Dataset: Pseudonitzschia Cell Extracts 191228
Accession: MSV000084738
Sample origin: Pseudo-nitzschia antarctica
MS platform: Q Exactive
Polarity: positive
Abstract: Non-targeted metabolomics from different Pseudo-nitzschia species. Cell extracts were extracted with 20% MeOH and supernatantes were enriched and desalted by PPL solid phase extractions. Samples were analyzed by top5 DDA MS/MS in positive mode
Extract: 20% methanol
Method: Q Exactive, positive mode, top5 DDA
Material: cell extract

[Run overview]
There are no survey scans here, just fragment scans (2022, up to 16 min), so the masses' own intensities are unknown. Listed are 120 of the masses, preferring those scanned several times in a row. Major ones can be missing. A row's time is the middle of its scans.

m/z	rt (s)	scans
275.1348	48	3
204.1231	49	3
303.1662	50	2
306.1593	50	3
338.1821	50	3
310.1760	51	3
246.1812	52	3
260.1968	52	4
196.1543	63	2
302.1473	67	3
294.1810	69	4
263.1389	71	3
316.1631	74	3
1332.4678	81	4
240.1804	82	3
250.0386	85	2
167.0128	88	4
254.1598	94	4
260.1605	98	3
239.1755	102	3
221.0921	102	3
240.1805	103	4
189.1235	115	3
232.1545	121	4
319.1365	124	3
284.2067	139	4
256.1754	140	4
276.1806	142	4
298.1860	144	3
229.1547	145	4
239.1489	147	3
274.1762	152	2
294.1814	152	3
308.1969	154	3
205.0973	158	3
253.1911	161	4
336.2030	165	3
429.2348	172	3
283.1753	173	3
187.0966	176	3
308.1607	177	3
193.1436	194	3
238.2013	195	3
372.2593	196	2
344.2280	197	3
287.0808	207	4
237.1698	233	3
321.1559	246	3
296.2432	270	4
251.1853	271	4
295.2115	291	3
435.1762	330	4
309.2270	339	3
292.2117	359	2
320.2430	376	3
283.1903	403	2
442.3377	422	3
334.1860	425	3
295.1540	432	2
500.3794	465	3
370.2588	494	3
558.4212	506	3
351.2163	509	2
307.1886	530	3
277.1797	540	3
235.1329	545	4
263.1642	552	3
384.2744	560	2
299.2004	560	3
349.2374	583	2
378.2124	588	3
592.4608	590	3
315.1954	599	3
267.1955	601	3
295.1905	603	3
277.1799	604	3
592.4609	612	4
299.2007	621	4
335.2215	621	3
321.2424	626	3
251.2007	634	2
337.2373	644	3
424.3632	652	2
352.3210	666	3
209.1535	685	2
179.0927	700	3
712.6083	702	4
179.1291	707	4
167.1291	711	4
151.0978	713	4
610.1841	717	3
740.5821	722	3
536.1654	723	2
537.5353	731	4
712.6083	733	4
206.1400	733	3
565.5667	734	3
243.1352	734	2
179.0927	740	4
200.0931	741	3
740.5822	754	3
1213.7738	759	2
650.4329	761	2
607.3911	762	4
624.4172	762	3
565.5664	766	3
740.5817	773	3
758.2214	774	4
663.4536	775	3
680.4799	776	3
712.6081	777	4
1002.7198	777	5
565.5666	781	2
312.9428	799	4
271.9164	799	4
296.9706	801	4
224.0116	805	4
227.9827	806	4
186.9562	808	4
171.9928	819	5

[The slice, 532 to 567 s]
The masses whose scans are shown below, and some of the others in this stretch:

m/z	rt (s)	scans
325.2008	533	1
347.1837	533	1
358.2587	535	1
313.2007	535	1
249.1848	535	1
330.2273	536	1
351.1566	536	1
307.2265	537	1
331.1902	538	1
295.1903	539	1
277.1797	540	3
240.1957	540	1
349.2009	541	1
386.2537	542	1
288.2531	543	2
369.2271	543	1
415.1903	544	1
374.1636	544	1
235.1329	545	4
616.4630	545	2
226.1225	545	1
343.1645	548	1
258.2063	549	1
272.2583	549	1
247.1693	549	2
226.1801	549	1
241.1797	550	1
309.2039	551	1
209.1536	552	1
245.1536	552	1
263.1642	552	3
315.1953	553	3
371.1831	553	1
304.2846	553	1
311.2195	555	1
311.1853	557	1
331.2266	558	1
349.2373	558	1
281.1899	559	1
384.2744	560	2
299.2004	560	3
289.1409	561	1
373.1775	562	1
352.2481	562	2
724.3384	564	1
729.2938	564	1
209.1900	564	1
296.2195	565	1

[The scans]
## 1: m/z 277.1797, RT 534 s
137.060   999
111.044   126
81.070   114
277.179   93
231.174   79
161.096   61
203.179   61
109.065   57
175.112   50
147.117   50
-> The ion is C17H25O3+.
Peak assignments:
- 277.179: precursor
- 231.174: C16H23O+
- 203.179: C15H23+
- 175.112: C12H15O+
- 161.096: C11H13O+
- 147.117: C11H15+
- 137.060: C8H9O2+
- 111.044: C6H7O2+
- 109.065: C7H9O+
- 81.070: C6H9+

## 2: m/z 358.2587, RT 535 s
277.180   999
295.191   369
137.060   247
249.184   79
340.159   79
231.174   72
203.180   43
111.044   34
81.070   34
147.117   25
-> [M+NH4]+ of C19H32O5; a weak lead is COC(=O)CCCCCCCCCCC1(OC)OC(=O)C(C)=C1C or something close to it.
Peak assignments:
- 295.191: C17H27O4+
- 277.180: C17H25O3+
- 231.174: C16H23O+
- 137.060: C8H9O2+

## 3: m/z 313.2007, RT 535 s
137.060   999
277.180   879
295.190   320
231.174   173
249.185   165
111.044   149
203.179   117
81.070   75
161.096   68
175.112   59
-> The ion is C17H29O5+.
Peak assignments:
- 295.190: C17H27O4+
- 277.180: C17H25O3+
- 249.185: C16H25O2+
- 231.174: C16H23O+
- 203.179: C15H23+
- 161.096: C11H13O+
- 137.060: C8H9O2+
- 111.044: C6H7O2+
- 81.070: C6H9+

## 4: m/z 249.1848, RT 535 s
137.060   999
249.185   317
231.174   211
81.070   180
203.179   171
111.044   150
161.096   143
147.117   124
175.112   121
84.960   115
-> The ion is C16H25O2+.
Peak assignments:
- 249.185: precursor
- 231.174: C16H23O+
- 203.179: C15H23+
- 175.112: C12H15O+
- 161.096: C11H13O+
- 147.117: C11H15+
- 137.060: C8H9O2+
- 111.044: C6H7O2+
- 81.070: C6H9+

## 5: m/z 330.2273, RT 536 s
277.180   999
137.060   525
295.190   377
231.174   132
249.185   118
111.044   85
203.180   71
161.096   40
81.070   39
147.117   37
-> C17H32NO5+; most likely C17H28O5 as [M+NH4]+. No structure assigned.
Peak assignments:
- 295.190: C17H27O4+
- 277.180: C17H25O3+
- 249.185: C16H25O2+
- 231.174: C16H23O+
- 203.180: C15H23+
- 137.060: C8H9O2+
- 111.044: C6H7O2+
Structure candidates for C17H28O5 [M+NH4]+, most likely first:
- 11-(2-hydroxy-3,4-dimethyl-5-oxofuran-2-yl)undecanoic acid, CC1=C(C)C(O)(CCCCCCCCCCC(=O)O)OC1=O (41%)
- O=C(O)CCCCCCCCCCCCC1=CC(=O)OC1O (in silico) (3%)
- none of these (56%)

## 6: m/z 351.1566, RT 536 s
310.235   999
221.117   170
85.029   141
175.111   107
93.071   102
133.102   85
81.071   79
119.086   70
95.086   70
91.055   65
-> Appears at about the same time as scan 5, and together they fit one molecule, C17H28O5, as [M+NH4]+ there and [M+K]+ here. That would make the ion C17H28KO5+.

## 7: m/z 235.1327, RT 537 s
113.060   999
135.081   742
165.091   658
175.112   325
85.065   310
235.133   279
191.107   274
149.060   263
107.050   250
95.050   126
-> The ion is C14H19O3+.
Peak assignments:
- 235.133: precursor
- 191.107: C12H15O2+
- 175.112: C12H15O+
- 165.091: C10H13O2+
- 149.060: C9H9O2+
- 135.081: C9H11O+
- 113.060: C6H9O2+
- 107.050: C7H7O+
- 95.050: C6H7O+
- 85.065: C5H9O+

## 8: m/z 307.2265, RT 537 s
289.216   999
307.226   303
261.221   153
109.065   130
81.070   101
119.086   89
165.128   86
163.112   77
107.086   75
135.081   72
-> The ion is C19H31O3+.

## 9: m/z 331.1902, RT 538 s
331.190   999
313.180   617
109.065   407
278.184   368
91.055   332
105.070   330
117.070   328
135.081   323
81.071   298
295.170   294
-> The ion is C20H27O4+.
Peak assignments:
- 331.190: precursor
- 313.180: C20H25O3+
- 295.170: C20H23O2+
- 135.081: C9H11O+
- 117.070: C9H9+
- 109.065: C7H9O+
- 105.070: C8H9+
- 91.055: C7H7+
- 81.071: C6H9+

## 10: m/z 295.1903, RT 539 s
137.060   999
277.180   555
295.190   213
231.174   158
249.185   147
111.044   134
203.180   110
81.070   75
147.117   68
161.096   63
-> Appears at about the same time as scan 5, and together they fit one molecule, C17H28O5, as [M+NH4]+ there and [M+H-H2O]+ here. The ion is then C17H27O4+.
Peak assignments:
- 295.190: precursor
- 277.180: C17H25O3+
- 249.185: C16H25O2+
- 231.174: C16H23O+
- 203.180: C15H23+
- 161.096: C11H13O+
- 147.117: C11H15+
- 137.060: C8H9O2+
- 111.044: C6H7O2+
- 81.070: C6H9+

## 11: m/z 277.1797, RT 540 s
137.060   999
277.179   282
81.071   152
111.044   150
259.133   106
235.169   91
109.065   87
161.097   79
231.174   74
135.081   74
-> Comes out with scan 5, and the two masses fit one molecule, C17H28O5, as [M+NH4]+ there and [M+H-2H2O]+ here. The ion is then C17H25O3+.
Peak assignments:
- 277.179: precursor
- 235.169: C15H23O2+
- 161.097: C11H13O+
- 137.060: C8H9O2+
- 135.081: C9H11O+
- 111.044: C6H7O2+
- 109.065: C7H9O+
- 81.071: C6H9+

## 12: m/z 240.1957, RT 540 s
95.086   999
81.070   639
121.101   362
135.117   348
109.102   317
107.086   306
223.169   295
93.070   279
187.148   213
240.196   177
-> The ion is C14H26NO2+.
Peak assignments:
- 240.196: precursor
- 223.169: C14H23O2+
- 187.148: C14H19+
- 135.117: C10H15+
- 121.101: C9H13+
- 109.102: C8H13+
- 107.086: C8H11+
- 95.086: C7H11+
- 93.070: C7H9+
- 81.070: C6H9+

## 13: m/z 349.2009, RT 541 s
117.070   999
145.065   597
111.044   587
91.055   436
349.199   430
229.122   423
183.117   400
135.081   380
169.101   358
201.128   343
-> The ion is C20H29O5+.
Peak assignments:
- 349.199: precursor
- 229.122: C15H17O2+
- 201.128: C14H17O+
- 183.117: C14H15+
- 169.101: C13H13+
- 145.065: C10H9O+
- 135.081: C9H11O+
- 117.070: C9H9+
- 111.044: C6H7O2+
- 91.055: C7H7+

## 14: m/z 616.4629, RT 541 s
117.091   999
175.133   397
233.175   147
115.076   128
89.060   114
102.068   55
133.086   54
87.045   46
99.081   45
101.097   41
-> PPG (10), CC(O)COC(C)COC(C)COC(C)COC(C)COC(C)COC(C)COC(C)COC(C)COC(C)CO or a close isomer (C30H62O11, [M+NH4]+). Likely class: Organooxygen compounds.
Peak assignments:
- 233.175: C12H25O4+
- 175.133: C9H19O3+
- 133.086: C6H13O3+
- 117.091: C6H13O2+
- 115.076: C6H11O2+
- 101.097: C6H13O+
- 99.081: C6H11O+
- 89.060: C4H9O2+
- 87.045: C4H7O2+
Structure candidates for C30H62O11 [M+NH4]+, most likely first:
- PPG (10), CC(O)COC(C)COC(C)COC(C)COC(C)COC(C)COC(C)COC(C)COC(C)COC(C)CO (47%)
- CC(O)COC(C)COC(C)COC(C)COC(C)COCC(C)OCC(C)OCC(C)OCC(C)OCC(C)O (10%)
- none of these (43%)

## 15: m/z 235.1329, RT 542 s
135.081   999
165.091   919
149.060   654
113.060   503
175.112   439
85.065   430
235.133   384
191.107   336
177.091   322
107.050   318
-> The ion is C14H19O3+.
Peak assignments:
- 235.133: precursor
- 191.107: C12H15O2+
- 177.091: C11H13O2+
- 175.112: C12H15O+
- 165.091: C10H13O2+
- 149.060: C9H9O2+
- 135.081: C9H11O+
- 113.060: C6H9O2+
- 107.050: C7H7O+
- 85.065: C5H9O+

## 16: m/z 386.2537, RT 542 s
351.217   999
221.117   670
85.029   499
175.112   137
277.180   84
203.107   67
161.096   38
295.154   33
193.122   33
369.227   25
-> C20H36NO6+; most likely C20H32O6 as [M+NH4]+. No structure assigned.
Peak assignments:
- 351.217: C20H31O5+
- 277.180: C17H25O3+
- 203.107: C13H15O2+
- 175.112: C12H15O+
- 85.029: C4H5O2+

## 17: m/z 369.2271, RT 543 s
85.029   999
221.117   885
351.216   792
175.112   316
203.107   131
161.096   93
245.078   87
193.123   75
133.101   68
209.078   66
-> Comes out with scan 16, and the two masses fit one molecule, C20H32O6, as [M+NH4]+ there and [M+H]+ here. The ion is then C20H33O6+.
Peak assignments:
- 221.117: C13H17O3+
- 193.123: C12H17O2+
- 175.112: C12H15O+
- 161.096: C11H13O+
- 133.101: C10H13+
- 85.029: C4H5O2+

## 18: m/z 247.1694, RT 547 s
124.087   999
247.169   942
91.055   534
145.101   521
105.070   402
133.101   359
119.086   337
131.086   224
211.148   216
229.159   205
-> The ion is C16H23O2+.
Peak assignments:
- 247.169: precursor
- 229.159: C16H21O+
- 211.148: C16H19+
- 145.101: C11H13+
- 133.101: C10H13+
- 131.086: C10H11+
- 119.086: C9H11+
- 105.070: C8H9+
- 91.055: C7H7+

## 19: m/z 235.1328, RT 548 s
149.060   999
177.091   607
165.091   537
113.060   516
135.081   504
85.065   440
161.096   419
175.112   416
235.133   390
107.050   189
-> The ion is C14H19O3+.
Peak assignments:
- 235.133: precursor
- 177.091: C11H13O2+
- 175.112: C12H15O+
- 165.091: C10H13O2+
- 161.096: C11H13O+
- 149.060: C9H9O2+
- 135.081: C9H11O+
- 113.060: C6H9O2+
- 107.050: C7H7O+
- 85.065: C5H9O+

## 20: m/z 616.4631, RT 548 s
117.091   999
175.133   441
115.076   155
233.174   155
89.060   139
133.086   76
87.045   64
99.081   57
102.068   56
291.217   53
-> PPG (10), CC(O)COC(C)COC(C)COC(C)COC(C)COC(C)COC(C)COC(C)COC(C)COC(C)CO or a close isomer (C30H62O11, [M+NH4]+). Likely class: Organooxygen compounds.
Peak assignments:
- 291.217: C15H31O5+
- 175.133: C9H19O3+
- 133.086: C6H13O3+
- 117.091: C6H13O2+
- 115.076: C6H11O2+
- 99.081: C6H11O+
- 89.060: C4H9O2+
- 87.045: C4H7O2+
Structure candidates for C30H62O11 [M+NH4]+, most likely first:
- PPG (10), CC(O)COC(C)COC(C)COC(C)COC(C)COC(C)COC(C)COC(C)COC(C)COC(C)CO (47%)
- CC(O)COC(C)COC(C)COC(C)COC(C)COCC(C)OCC(C)OCC(C)OCC(C)OCC(C)O (10%)
- none of these (43%)

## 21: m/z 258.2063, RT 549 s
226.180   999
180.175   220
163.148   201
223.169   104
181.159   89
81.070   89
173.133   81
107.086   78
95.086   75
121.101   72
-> The ion is C14H28NO3+. Likely class: Fatty Acyls.
Peak assignments:
- 226.180: C13H24NO2+
- 223.169: C14H23O2+
- 181.159: C12H21O+
- 180.175: C12H22N+
- 173.133: C13H17+
- 163.148: C12H19+
- 121.101: C9H13+
- 107.086: C8H11+
- 95.086: C7H11+
- 81.070: C6H9+

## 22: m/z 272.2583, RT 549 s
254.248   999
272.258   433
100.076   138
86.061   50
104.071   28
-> C16H34NO2+; most likely C16H33NO2 as [M+H]+. No structure assigned.
Peak assignments:
- 272.258: precursor
- 254.248: C16H32NO+
- 100.076: C5H10NO+
- 86.061: C4H8NO+
Structure candidates for C16H33NO2 [M+H]+, most likely first:
- CCCCCCCCCCCCN1CCOC(O)C1 (in silico) (11%)
- none of these (89%)

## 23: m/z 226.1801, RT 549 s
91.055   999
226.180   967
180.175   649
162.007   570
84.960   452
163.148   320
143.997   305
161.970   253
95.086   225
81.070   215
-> The ion is C13H24NO2+.
Peak assignments:
- 226.180: precursor
- 180.175: C12H22N+
- 163.148: C12H19+
- 95.086: C7H11+
- 91.055: C7H7+
- 81.070: C6H9+
Structure candidates, most likely first:
- 13-amino-13-oxotridecanoic acid, NC(=O)CCCCCCCCCCCC(=O)O as [M+H-H2O]+ (in silico) (7%)
- 12-cyanododecanoic acid, N#CCCCCCCCCCCCC(=O)O as [M+H]+ (4%)
- none of these (89%)

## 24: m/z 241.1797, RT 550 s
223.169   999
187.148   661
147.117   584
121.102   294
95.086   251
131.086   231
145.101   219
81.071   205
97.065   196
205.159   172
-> C14H25O3+; most likely C14H24O3 as [M+H]+. No structure assigned.
Peak assignments:
- 223.169: C14H23O2+
- 205.159: C14H21O+
- 187.148: C14H19+
- 147.117: C11H15+
- 145.101: C11H13+
- 131.086: C10H11+
- 121.102: C9H13+
- 97.065: C6H9O+
- 95.086: C7H11+
- 81.071: C6H9+

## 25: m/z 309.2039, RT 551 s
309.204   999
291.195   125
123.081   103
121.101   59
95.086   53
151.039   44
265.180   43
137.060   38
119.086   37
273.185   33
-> Ion formula probably C16H30NaO4+.
Peak assignments:
- 309.204: precursor
- 137.060: C8H9O2+
- 123.081: C8H11O+
- 121.101: C9H13+
- 119.086: C9H11+
- 95.086: C7H11+

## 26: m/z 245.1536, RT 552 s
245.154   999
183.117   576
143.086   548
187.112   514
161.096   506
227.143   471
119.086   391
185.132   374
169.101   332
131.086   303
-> The ion is C16H21O2+.
Peak assignments:
- 245.154: precursor
- 227.143: C16H19O+
- 187.112: C13H15O+
- 185.132: C14H17+
- 183.117: C14H15+
- 169.101: C13H13+
- 161.096: C11H13O+
- 143.086: C11H11+
- 131.086: C10H11+
- 119.086: C9H11+

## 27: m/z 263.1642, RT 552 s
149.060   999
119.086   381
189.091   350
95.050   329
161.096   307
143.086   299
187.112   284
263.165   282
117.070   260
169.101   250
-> The ion is C16H23O3+.
Peak assignments:
- 263.165: precursor
- 189.091: C12H13O2+
- 187.112: C13H15O+
- 169.101: C13H13+
- 161.096: C11H13O+
- 149.060: C9H9O2+
- 143.086: C11H11+
- 119.086: C9H11+
- 117.070: C9H9+
- 95.050: C6H7O+

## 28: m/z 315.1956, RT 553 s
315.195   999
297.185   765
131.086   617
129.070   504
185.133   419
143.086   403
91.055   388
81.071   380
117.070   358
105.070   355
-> Level 3: related to the [M+H-H2O]+ ion of Iloprost, CC#CCC(C)C(O)C=CC1C(O)CC2CC(=CCCCC(=O)O)CC21, with -C2H4 (-28.0313 Da). (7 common, 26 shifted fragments) That gives C20H27O3+. The scaffold is a hypothesis.
Peak assignments:
- 315.195: precursor
- 297.185: C20H25O2+
- 185.133: C14H17+
- 143.086: C11H11+
- 131.086: C10H11+
- 129.070: C10H9+
- 117.070: C9H9+
- 105.070: C8H9+
- 91.055: C7H7+
- 81.071: C6H9+

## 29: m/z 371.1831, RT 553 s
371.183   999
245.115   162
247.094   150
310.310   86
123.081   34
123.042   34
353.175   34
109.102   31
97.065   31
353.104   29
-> Ion formula probably C20H28NaO5+.
Peak assignments:
- 371.183: precursor
- 247.094: C12H16NaO4+
- 245.115: C13H18NaO3+
- 123.081: C8H11O+
- 123.042: C5H8NaO2+
- 109.102: C8H13+
- 97.065: C6H9O+

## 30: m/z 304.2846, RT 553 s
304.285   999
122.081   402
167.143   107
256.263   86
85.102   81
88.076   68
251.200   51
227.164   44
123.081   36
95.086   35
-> The ion is C17H38NO3+.
Peak assignments:
- 304.285: precursor
- 167.143: C11H19O+
- 123.081: C8H11O+
- 122.081: C4H12NO3+
- 95.086: C7H11+
- 88.076: C4H10NO+
- 85.102: C6H13+

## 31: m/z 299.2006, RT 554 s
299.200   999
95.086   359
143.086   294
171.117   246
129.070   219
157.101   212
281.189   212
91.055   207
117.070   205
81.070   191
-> The ion is C20H27O2+.
Peak assignments:
- 299.200: precursor
- 171.117: C13H15+
- 157.101: C12H13+
- 143.086: C11H11+
- 129.070: C10H9+
- 117.070: C9H9+
- 95.086: C7H11+
- 91.055: C7H7+
- 81.070: C6H9+

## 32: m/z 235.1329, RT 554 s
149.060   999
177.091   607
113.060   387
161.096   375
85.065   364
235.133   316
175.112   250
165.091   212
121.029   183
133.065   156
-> The ion is C14H19O3+.
Peak assignments:
- 235.133: precursor
- 177.091: C11H13O2+
- 175.112: C12H15O+
- 165.091: C10H13O2+
- 161.096: C11H13O+
- 149.060: C9H9O2+
- 133.065: C9H9O+
- 121.029: C7H5O2+
- 113.060: C6H9O2+
- 85.065: C5H9O+

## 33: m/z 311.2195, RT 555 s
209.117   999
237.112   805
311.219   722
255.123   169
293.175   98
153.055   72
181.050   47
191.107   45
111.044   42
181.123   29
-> Ion formula probably C16H32NaO4+. Another ion of the same compound would help confirm this. Much of the strong signal is not assigned to this ion.

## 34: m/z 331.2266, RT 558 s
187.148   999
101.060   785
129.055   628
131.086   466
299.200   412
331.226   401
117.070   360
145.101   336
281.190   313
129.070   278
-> The ion is C21H31O3+.
Peak assignments:
- 331.226: precursor
- 299.200: C20H27O2+
- 281.190: C20H25O+
- 187.148: C14H19+
- 145.101: C11H13+
- 131.086: C10H11+
- 129.070: C10H9+
- 129.055: C6H9O3+
- 117.070: C9H9+
- 101.060: C5H9O2+

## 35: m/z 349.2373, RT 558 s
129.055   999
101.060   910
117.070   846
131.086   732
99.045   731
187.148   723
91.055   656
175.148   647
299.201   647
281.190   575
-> The ion is C21H33O4+.
Peak assignments:
- 299.201: C20H27O2+
- 281.190: C20H25O+
- 187.148: C14H19+
- 175.148: C13H19+
- 131.086: C10H11+
- 129.055: C6H9O3+
- 117.070: C9H9+
- 101.060: C5H9O2+
- 99.045: C5H7O2+
- 91.055: C7H7+

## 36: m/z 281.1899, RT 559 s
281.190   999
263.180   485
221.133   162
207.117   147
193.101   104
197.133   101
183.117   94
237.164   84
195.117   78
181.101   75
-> The ion is C20H25O+.
Peak assignments:
- 281.190: precursor
- 263.180: C20H23+
- 237.164: C18H21+
- 221.133: C17H17+
- 207.117: C16H15+
- 197.133: C15H17+
- 195.117: C15H15+
- 193.101: C15H13+
- 183.117: C14H15+
- 181.101: C14H13+

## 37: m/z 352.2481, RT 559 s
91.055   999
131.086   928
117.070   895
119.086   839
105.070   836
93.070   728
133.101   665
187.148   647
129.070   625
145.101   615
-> C20H34NO4+; most likely C20H30O4 as [M+NH4]+. No structure assigned.
Peak assignments:
- 187.148: C14H19+
- 145.101: C11H13+
- 133.101: C10H13+
- 131.086: C10H11+
- 129.070: C10H9+
- 119.086: C9H11+
- 117.070: C9H9+
- 105.070: C8H9+
- 93.070: C7H9+
- 91.055: C7H7+

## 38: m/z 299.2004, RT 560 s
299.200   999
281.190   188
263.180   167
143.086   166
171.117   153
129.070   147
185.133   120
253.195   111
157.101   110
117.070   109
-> Appears at about the same time as scan 37, and together they fit one molecule, C20H30O4, as [M+NH4]+ there and [M+H-2H2O]+ here. So this ion is probably C20H27O2+.
Peak assignments:
- 299.200: precursor
- 263.180: C20H23+
- 253.195: C19H25+
- 185.133: C14H17+
- 171.117: C13H15+
- 157.101: C12H13+
- 143.086: C11H11+
- 129.070: C10H9+
- 117.070: C9H9+

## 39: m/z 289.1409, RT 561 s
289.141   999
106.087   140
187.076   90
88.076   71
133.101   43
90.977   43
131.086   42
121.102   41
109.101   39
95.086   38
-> Ion formula probably C15H22NaO4+.
Peak assignments:
- 289.141: precursor
- 187.076: C12H11O2+
- 133.101: C10H13+
- 131.086: C10H11+
- 121.102: C9H13+
- 109.101: C8H13+
- 95.086: C7H11+

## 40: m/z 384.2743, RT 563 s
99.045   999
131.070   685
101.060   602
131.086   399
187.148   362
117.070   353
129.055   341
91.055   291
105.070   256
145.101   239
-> The ion is C21H38NO5+.
Peak assignments:
- 187.148: C14H19+
- 145.101: C11H13+
- 131.086: C10H11+
- 131.070: C6H11O3+
- 129.055: C6H9O3+
- 117.070: C9H9+
- 105.070: C8H9+
- 101.060: C5H9O2+
- 99.045: C5H7O2+
- 91.055: C7H7+

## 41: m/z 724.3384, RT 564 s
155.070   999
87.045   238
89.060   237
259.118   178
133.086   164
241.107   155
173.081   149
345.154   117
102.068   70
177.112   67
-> C32H54NO17+; most likely C32H50O17 as [M+NH4]+. No structure assigned. Likely class: Carboxylic acids and derivatives.
Peak assignments:
- 259.118: C12H19O6+
- 241.107: C12H17O5+
- 177.112: C8H17O4+
- 173.081: C8H13O4+
- 155.070: C8H11O3+
- 133.086: C6H13O3+
- 89.060: C4H9O2+
- 87.045: C4H7O2+
Structure candidates for C32H50O17 [M+NH4]+, most likely first:
- CC(O)CC(=O)OC(C)CC(=O)OC(C)CC(=O)OC(C)CC(=O)OC(C)CC(=O)OC(C)CC(=O)OC(C)CC(=O)OC(C)CC(=O)O (in silico) (24%)
- none of these (76%)

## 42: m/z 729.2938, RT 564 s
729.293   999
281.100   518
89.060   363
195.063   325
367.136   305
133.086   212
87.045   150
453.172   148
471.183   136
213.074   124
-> Elutes with scan 41, and together they fit one molecule, C32H50O17, as [M+NH4]+ there and [M+Na]+ here. That would make the ion C32H50NaO17+.
Peak assignments:
- 729.293: precursor
- 367.136: C16H24NaO8+
- 281.100: C12H18NaO6+
- 213.074: C8H14NaO5+
- 195.063: C8H12NaO4+
- 133.086: C6H13O3+
- 89.060: C4H9O2+
- 87.045: C4H7O2+
Structure candidates for C32H50O17 [M+Na]+, most likely first:
- CC(O)CC(=O)OC(C)CC(=O)OC(C)CC(=O)OC(C)CC(=O)OC(C)CC(=O)OC(C)CC(=O)OC(C)CC(=O)OC(C)CC(=O)O (in silico) (19%)
- none of these (81%)

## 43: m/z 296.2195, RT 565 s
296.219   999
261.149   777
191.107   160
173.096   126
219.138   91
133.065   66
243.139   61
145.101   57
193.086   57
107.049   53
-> No confident formula. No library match.

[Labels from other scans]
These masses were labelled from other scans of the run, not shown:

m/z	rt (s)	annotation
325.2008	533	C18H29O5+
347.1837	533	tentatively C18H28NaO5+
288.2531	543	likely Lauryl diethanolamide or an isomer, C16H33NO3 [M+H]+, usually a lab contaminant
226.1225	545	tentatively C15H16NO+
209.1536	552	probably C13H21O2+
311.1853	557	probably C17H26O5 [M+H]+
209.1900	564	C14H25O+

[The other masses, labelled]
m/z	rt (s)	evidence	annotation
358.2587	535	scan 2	tentatively COC(=O)CCCCCCCCCCC1(OC)OC(=O)C(C)=C1C or an isomer, C19H32O5 [M+NH4]+
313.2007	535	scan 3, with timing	probably [M+H]+ of the molecule that gives 330.2273 (C17H28O5)
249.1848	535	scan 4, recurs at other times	C16H25O2+ (perhaps background, or a peak's tail)
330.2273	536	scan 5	probably C17H28O5 [M+NH4]+
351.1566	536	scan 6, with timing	probably [M+K]+ of the molecule that gives 330.2273 (C17H28O5)
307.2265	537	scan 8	probably C19H31O3+
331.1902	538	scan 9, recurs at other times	C20H27O4+ (perhaps background, or a peak's tail)
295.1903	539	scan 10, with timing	probably [M+H-H2O]+ of the molecule that gives 330.2273 (C17H28O5)
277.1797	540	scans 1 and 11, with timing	probably [M+H-2H2O]+ of the molecule that gives 330.2273 (C17H28O5)
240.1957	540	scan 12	C14H26NO2+
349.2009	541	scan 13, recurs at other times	C20H29O5+ (perhaps background, or a peak's tail)
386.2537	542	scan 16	probably C20H32O6 [M+NH4]+
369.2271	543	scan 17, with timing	probably [M+H]+ of the molecule that gives 386.2537 (C20H32O6)
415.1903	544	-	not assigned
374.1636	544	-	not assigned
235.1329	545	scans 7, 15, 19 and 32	C14H19O3+
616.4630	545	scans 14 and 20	PPG (10) or an isomer, C30H62O11 [M+NH4]+, usually a lab contaminant
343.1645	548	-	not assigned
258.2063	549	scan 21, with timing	probably [M+NH4]+ of the molecule that gives 241.1797 (C14H24O3)
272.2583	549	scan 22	probably C16H33NO2 [M+H]+
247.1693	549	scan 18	C16H23O2+
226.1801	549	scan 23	C13H24NO2+
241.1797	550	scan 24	probably C14H24O3 [M+H]+
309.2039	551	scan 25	tentatively C16H30NaO4+
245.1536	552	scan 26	C16H21O2+
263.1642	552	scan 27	C16H23O3+
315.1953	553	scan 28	C20H27O3+
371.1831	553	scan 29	tentatively C20H28NaO5+
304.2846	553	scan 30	C17H38NO3+
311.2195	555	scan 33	tentatively C16H32NaO4+ (the spectrum may be mixed)
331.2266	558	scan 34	C21H31O3+
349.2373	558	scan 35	C21H33O4+
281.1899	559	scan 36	C20H25O+
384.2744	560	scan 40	C21H38NO5+
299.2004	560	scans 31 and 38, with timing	probably [M+H-2H2O]+ of the molecule that gives 352.2481 (C20H30O4)
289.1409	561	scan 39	tentatively C15H22NaO4+
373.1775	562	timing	probably [M+K]+ of the molecule that gives 352.2481 (C20H30O4)
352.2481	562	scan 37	probably C20H30O4 [M+NH4]+
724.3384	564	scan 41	probably C32H50O17 [M+NH4]+
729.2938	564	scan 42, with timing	probably [M+Na]+ of the molecule that gives 724.3384 (C32H50O17)
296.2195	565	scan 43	not assigned

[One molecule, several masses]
- At 536 s, 5 masses probably come from one molecule, C17H28O5: 330.2273 [M+NH4]+, 313.2007 [M+H]+, 351.1566 [M+K]+, 295.1903 [M+H-H2O]+ and 277.1797 [M+H-2H2O]+.
- At 542 s, 2 masses probably come from one molecule, C20H32O6: 386.2537 [M+NH4]+ and 369.2271 [M+H]+.
- At 550 s, 2 masses probably come from one molecule, C14H24O3: 241.1797 [M+H]+ and 258.2063 [M+NH4]+.
- At 562 s, 3 masses probably come from one molecule, C20H30O4: 352.2481 [M+NH4]+, 373.1775 [M+K]+ and 299.2004 [M+H-2H2O]+.
- At 564 s, 2 masses probably come from one molecule, C32H50O17: 724.3384 [M+NH4]+ and 729.2938 [M+Na]+.